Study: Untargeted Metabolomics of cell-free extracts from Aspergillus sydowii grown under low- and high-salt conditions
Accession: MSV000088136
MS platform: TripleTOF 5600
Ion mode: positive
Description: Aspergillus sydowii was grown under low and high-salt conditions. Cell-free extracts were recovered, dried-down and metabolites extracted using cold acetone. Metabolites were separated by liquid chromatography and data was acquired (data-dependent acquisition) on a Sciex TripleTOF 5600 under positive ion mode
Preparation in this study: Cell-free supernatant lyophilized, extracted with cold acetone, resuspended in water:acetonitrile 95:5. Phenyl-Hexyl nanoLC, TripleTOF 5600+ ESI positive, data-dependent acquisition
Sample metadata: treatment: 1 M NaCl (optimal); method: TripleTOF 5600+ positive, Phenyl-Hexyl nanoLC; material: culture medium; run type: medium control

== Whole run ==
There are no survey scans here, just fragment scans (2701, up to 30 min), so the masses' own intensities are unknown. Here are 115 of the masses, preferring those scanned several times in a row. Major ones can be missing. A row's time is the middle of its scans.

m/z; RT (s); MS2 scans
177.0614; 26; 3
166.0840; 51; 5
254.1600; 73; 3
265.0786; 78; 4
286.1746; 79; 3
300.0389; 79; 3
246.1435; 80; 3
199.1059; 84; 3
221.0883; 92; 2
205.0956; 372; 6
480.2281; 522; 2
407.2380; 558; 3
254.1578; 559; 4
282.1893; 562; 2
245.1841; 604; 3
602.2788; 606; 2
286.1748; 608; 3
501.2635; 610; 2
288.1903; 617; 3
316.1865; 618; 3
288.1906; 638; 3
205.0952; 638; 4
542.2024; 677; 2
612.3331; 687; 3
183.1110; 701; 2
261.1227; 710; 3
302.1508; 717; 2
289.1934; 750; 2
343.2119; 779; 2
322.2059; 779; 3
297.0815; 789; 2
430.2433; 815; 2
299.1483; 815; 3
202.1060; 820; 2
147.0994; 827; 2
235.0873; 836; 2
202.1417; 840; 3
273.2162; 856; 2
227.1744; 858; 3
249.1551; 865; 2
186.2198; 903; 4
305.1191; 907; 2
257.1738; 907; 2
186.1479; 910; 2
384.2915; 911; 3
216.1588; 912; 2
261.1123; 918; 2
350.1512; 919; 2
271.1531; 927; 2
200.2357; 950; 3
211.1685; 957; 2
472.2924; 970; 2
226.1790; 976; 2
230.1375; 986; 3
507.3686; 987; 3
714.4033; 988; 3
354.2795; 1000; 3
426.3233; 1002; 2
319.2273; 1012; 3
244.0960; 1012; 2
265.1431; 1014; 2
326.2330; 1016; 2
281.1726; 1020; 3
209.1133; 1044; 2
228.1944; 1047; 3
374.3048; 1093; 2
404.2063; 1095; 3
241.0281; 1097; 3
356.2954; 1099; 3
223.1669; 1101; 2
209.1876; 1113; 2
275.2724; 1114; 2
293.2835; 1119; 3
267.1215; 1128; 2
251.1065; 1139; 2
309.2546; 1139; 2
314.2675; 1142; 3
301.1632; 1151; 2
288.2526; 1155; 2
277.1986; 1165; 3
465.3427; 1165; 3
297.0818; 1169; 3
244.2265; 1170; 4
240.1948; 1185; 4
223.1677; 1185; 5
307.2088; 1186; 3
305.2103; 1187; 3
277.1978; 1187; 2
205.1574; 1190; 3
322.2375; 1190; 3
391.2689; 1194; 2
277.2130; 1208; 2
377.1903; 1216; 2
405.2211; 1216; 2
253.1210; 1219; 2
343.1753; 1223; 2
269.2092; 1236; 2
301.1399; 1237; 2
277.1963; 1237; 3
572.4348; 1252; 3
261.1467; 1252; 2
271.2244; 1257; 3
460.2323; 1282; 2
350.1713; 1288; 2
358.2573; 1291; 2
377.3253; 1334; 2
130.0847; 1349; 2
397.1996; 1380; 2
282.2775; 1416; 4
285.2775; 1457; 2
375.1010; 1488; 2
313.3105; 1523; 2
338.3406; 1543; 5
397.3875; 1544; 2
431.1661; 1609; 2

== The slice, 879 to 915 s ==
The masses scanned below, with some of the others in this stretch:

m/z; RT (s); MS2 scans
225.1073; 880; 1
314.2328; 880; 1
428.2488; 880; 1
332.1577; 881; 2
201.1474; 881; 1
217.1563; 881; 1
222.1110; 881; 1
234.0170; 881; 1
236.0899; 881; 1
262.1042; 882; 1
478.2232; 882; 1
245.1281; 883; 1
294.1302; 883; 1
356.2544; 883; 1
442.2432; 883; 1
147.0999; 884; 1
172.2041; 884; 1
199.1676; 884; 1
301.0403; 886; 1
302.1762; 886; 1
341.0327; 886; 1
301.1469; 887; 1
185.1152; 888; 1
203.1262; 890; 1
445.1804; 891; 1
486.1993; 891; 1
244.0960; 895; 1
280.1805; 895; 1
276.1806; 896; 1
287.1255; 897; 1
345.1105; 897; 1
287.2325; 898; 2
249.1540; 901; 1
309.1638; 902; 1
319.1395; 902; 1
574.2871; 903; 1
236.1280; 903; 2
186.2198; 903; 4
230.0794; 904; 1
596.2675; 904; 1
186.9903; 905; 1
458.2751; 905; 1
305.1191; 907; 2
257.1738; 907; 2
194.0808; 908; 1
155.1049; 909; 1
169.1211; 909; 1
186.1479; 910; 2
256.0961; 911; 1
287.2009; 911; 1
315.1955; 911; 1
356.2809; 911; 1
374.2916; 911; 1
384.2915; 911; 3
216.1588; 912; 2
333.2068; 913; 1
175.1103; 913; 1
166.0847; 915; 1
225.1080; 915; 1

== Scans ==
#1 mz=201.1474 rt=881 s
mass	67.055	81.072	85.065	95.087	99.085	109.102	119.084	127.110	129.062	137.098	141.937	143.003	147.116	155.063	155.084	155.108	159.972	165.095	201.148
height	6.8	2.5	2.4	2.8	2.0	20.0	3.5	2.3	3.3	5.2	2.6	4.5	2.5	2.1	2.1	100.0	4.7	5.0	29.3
C11H21O3+; most likely C11H20O3 as [M+H]+. No structure assigned. Estimated probability 0.94.
Annotated peaks:
201.148 precursor
155.108 C9H15O2+
137.098 C9H13O+
109.102 C8H13+
67.055 C5H7+

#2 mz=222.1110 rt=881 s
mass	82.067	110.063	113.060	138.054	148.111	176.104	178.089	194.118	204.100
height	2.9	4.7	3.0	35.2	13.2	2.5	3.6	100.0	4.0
C12H16NO3+; most likely C12H15NO3 as [M+H]+. No structure assigned. Estimated probability 0.78.
Annotated peaks:
194.118 C11H16NO2+
148.111 C10H14N+
138.054 C7H8NO2+

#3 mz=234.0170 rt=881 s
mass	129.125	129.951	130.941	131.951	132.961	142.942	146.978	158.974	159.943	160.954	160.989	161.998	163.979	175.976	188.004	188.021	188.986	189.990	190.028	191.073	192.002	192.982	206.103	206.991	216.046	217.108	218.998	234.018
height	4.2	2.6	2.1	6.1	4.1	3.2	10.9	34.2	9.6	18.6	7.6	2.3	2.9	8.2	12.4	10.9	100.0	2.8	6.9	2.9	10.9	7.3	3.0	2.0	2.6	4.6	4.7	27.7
Likely inorganic or metal-containing ion. This scan alone may not settle the call. Estimated probability 0.78.

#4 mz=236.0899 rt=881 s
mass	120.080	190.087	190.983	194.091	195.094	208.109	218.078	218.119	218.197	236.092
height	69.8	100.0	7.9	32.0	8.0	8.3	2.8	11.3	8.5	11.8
C12H14NO4+; most likely C12H13NO4 as [M+H]+. No structure assigned. Estimated probability 0.94. Likely class: Carboxylic acids and derivatives.
Annotated peaks:
236.092 precursor
190.087 C11H12NO2+
120.080 C8H10N+

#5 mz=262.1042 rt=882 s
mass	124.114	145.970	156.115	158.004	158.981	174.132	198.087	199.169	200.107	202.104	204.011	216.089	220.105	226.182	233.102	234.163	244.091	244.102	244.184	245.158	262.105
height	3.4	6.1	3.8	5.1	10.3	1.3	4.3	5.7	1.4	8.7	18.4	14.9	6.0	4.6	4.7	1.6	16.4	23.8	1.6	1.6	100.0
Best ion formula, uncertain: C12H17NNaO4+. This scan alone may not settle the call.

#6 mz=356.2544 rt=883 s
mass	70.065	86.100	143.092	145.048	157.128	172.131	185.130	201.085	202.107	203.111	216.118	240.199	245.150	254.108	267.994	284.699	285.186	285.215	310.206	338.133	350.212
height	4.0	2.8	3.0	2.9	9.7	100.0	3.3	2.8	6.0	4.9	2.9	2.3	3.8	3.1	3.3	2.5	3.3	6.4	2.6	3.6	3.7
Best ion formula, uncertain: C18H34N3O4+. Much of the strong signal is not assigned to this ion.

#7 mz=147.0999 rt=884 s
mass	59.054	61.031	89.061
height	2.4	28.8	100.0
Best ion formula, uncertain: C7H15O3+. Estimated probability 0.52.
Annotated peaks:
89.061 C4H9O2+

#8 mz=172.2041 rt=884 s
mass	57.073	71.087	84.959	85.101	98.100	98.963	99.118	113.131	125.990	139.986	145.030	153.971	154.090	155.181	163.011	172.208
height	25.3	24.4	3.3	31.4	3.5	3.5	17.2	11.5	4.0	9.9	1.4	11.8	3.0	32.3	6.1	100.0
The ion is C11H26N+. Estimated probability 0.92. Likely class: Organonitrogen compounds.
Annotated peaks:
172.208 precursor
155.181 C11H23+
113.131 C8H17+
99.118 C7H15+
85.101 C6H13+
71.087 C5H11+

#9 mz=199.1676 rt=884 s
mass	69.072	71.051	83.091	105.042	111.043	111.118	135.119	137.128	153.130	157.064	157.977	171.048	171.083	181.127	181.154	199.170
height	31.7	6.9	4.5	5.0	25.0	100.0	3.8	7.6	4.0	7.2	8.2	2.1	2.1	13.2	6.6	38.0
The ion is C12H23O2+. Estimated probability 0.92.
Annotated peaks:
199.170 precursor
153.130 C10H17O+
111.118 C8H15+
71.051 C4H7O+
69.072 C5H9+

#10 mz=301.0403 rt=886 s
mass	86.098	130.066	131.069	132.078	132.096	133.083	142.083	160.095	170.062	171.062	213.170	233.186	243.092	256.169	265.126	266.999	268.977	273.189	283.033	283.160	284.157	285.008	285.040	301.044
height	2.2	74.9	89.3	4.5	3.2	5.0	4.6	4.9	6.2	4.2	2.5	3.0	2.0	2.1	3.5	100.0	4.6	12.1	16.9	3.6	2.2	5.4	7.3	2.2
Likely siloxane background ion. Estimated probability 0.95.

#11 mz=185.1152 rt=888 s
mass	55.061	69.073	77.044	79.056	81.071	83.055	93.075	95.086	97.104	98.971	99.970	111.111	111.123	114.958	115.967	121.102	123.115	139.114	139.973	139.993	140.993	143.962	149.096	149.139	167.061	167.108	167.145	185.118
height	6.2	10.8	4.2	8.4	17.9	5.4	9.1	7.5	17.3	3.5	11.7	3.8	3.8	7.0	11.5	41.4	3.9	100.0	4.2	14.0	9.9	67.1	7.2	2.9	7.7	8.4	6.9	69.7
The ion is C10H17O3+. Estimated probability 1.00. Likely class: Lactones.
Annotated peaks:
185.118 precursor
167.108 C10H15O2+
149.096 C10H13O+
139.114 C9H15O+
121.102 C9H13+
95.086 C7H11+
81.071 C6H9+
79.056 C6H7+

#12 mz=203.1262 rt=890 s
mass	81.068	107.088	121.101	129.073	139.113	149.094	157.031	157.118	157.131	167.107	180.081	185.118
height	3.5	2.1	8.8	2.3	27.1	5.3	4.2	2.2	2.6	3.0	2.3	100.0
Tentatively Sebacic acid, O=C(O)CCCCCCCCC(=O)O or a related isomer (C10H18O4, [M+H]+). Estimated probability 0.58. Likely class: Fatty Acyls.
Annotated peaks:
185.118 C10H17O3+
139.113 C9H15O+
121.101 C9H13+
Candidates for C10H18O4 [M+H]+, with the chance of each:
Sebacic acid, O=C(O)CCCCCCCCC(=O)O: 44%
none of these: 56%

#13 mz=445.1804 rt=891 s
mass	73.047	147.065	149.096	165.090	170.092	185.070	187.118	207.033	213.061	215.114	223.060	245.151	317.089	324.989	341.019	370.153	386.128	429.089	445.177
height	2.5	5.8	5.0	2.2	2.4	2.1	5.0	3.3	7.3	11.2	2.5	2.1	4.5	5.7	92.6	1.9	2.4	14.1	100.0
Likely siloxane background ion. Estimated probability 0.95.

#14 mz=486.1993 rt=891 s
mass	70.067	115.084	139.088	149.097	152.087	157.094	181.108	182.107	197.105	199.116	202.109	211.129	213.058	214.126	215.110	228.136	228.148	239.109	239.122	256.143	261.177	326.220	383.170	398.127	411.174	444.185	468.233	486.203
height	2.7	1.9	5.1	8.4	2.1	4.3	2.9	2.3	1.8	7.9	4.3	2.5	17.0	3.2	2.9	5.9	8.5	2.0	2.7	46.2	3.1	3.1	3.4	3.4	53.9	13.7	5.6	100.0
C20H32N5O7S+; most likely C20H31N5O7S as [M+H]+. No structure assigned. Estimated probability 0.86. Likely class: Carboxylic acids and derivatives.
Annotated peaks:
486.203 precursor
444.185 C19H30N3O7S+
411.174 C18H27N4O5S+
261.177 C11H25N4OS+
228.136 C10H18N3O3+
213.058 C10H13O3S+
199.116 C11H19OS+
149.097 C10H13O+
139.088 C7H11N2O+
70.067 C4H8N+
Candidates for C20H31N5O7S [M+H]+, with the chance of each:
COc1cc(C)c(S(=O)(=O)NC(N)=NCCCC(NC(C)=O)C(=O)NCC(=O)O)c(C)c1C (in silico): 15%
none of these: 85%

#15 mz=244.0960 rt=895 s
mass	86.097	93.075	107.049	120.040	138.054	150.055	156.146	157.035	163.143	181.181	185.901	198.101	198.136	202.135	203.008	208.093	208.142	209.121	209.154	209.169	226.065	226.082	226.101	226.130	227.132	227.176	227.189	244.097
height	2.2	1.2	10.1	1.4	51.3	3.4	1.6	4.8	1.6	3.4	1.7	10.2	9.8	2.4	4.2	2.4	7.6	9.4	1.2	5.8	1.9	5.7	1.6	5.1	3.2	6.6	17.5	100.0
Best ion formula, uncertain: C14H14NO3+. This scan alone may not settle the call.

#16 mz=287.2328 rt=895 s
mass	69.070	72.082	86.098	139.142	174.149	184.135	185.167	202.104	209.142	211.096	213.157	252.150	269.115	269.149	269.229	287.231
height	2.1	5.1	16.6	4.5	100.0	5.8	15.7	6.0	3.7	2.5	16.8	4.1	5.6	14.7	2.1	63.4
C15H31N2O3+; most likely C15H30N2O3 as [M+H]+. No structure assigned. This scan alone may not settle the call. Estimated probability 0.74.
Annotated peaks:
287.231 precursor
185.167 C10H21N2O+
184.135 C10H18NO2+
174.149 C9H20NO2+
86.098 C5H12N+
72.082 C4H10N+

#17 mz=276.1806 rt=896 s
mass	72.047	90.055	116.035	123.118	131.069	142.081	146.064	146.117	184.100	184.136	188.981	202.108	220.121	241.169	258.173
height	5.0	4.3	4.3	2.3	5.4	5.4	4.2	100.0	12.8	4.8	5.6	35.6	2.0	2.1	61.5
C13H26NO5+; most likely C13H25NO5 as [M+H]+. No structure assigned. Estimated probability 0.98. Likely class: Carboxylic acids and derivatives.
Annotated peaks:
258.173 C13H24NO4+
202.108 C9H16NO4+
146.117 C7H16NO2+
131.069 C6H11O3+
116.035 C4H6NO3+
90.055 C3H8NO2+

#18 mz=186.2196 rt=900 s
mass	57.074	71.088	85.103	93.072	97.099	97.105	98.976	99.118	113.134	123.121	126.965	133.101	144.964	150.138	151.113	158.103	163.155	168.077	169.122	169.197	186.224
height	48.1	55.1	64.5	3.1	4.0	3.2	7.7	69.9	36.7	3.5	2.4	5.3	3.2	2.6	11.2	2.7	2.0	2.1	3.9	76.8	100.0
The ion is C12H28N+. Estimated probability 1.00.
Annotated peaks:
186.224 precursor
169.197 C12H25+
113.134 C8H17+
99.118 C7H15+
85.103 C6H13+
71.088 C5H11+

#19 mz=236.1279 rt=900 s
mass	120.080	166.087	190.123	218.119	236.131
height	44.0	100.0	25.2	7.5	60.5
Best ion formula, uncertain: C13H18NO3+. Estimated probability 0.81. Likely class: Carboxylic acids and derivatives.
Annotated peaks:
236.131 precursor
218.119 C13H16NO2+
190.123 C12H16NO+
166.087 C9H12NO2+
120.080 C8H10N+
Candidates for C13H17NO3 [M+H]+, with the chance of each:
2-(2-methylpropanoylamino)-3-phenylpropanoic acid, CC(C)C(=O)NC(Cc1ccccc1)C(=O)O: 29%
Phe-C4:0, CCCC(=O)NC(Cc1ccccc1)C(=O)O: 16%
none of these: 55%

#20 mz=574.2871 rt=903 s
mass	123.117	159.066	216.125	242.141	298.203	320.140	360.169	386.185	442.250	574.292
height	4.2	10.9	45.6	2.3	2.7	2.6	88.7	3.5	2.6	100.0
Best ion formula, uncertain: C27H44NO12+. This scan alone may not settle the call. Estimated probability 0.72.
Annotated peaks:
574.292 precursor
360.169 C16H26NO8+
216.125 C10H18NO4+
159.066 C7H11O4+
123.117 C9H15+

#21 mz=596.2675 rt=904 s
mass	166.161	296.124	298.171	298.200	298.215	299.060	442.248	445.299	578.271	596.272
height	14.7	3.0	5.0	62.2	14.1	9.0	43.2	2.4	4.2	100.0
Best ion formula, uncertain: C27H43NNaO12+. This ion alone may not settle the call. Estimated probability 0.60.
Annotated peaks:
596.272 precursor
166.161 C11H20N+

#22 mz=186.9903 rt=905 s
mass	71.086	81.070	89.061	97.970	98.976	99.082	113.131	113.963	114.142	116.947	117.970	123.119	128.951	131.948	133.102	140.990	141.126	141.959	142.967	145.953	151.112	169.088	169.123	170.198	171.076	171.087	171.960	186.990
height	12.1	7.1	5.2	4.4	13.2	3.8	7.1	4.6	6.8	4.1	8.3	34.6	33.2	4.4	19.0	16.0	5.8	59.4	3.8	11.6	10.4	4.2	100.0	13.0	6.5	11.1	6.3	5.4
Likely inorganic or metal-containing ion. This scan alone may not settle the call. Estimated probability 0.78.

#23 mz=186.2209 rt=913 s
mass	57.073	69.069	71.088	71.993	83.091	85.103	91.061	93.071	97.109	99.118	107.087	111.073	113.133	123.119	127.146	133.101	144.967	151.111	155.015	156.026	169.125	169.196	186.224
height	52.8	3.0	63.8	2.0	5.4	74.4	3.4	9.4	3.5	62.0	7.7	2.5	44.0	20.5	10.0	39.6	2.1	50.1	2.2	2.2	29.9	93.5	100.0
The ion is C12H28N+.

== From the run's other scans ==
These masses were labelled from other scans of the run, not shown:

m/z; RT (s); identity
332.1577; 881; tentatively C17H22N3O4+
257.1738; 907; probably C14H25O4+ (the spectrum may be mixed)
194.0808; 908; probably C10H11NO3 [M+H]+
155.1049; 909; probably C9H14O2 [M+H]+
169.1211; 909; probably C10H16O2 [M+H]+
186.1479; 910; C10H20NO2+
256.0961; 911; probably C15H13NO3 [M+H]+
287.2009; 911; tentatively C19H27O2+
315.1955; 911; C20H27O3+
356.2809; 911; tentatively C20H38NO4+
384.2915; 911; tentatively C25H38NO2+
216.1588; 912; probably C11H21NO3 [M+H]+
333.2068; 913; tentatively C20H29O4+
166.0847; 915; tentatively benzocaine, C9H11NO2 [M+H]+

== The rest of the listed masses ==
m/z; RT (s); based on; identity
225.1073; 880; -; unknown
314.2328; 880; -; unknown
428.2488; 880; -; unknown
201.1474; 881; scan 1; probably C11H20O3 [M+H]+
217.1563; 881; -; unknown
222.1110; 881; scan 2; probably C12H15NO3 [M+H]+
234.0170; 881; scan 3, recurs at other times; probably an inorganic or metal-containing ion (perhaps background, or a peak's tail)
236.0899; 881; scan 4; probably C12H13NO4 [M+H]+
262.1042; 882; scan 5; tentatively C12H17NNaO4+
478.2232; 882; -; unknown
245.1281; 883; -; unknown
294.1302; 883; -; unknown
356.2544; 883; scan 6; tentatively C18H34N3O4+ (the spectrum may be mixed)
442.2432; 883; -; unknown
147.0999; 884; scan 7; tentatively C7H15O3+
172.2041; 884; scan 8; C11H26N+
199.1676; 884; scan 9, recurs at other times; C12H23O2+ (perhaps background, or a peak's tail)
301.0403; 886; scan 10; probably a siloxane background ion
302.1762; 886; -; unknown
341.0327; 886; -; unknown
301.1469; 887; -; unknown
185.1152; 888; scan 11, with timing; probably [M+H-H2O]+ of the molecule that gives 203.1262 (tentatively Sebacic acid or an isomer)
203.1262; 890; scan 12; tentatively Sebacic acid or an isomer, C10H18O4 [M+H]+
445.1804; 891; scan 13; probably a siloxane background ion
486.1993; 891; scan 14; probably C20H31N5O7S [M+H]+
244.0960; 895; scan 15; tentatively C14H14NO3+
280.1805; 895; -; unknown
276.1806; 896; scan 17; probably C13H25NO5 [M+H]+
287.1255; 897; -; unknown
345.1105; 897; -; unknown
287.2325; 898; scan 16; probably C15H30N2O3 [M+H]+
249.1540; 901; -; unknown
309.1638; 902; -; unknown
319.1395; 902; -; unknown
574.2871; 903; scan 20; tentatively C27H44NO12+
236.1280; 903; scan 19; tentatively C13H18NO3+
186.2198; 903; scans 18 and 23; C12H28N+
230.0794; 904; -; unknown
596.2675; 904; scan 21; tentatively C27H43NNaO12+
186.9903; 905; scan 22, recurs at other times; probably an inorganic or metal-containing ion (perhaps background, or a peak's tail)
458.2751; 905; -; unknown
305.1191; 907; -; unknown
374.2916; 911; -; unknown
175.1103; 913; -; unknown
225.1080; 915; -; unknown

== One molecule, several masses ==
- At 890 s, 2 masses probably come from one molecule, tentatively Sebacic acid or an isomer (C10H18O4): 203.1262 [M+H]+ and 185.1152 [M+H-H2O]+.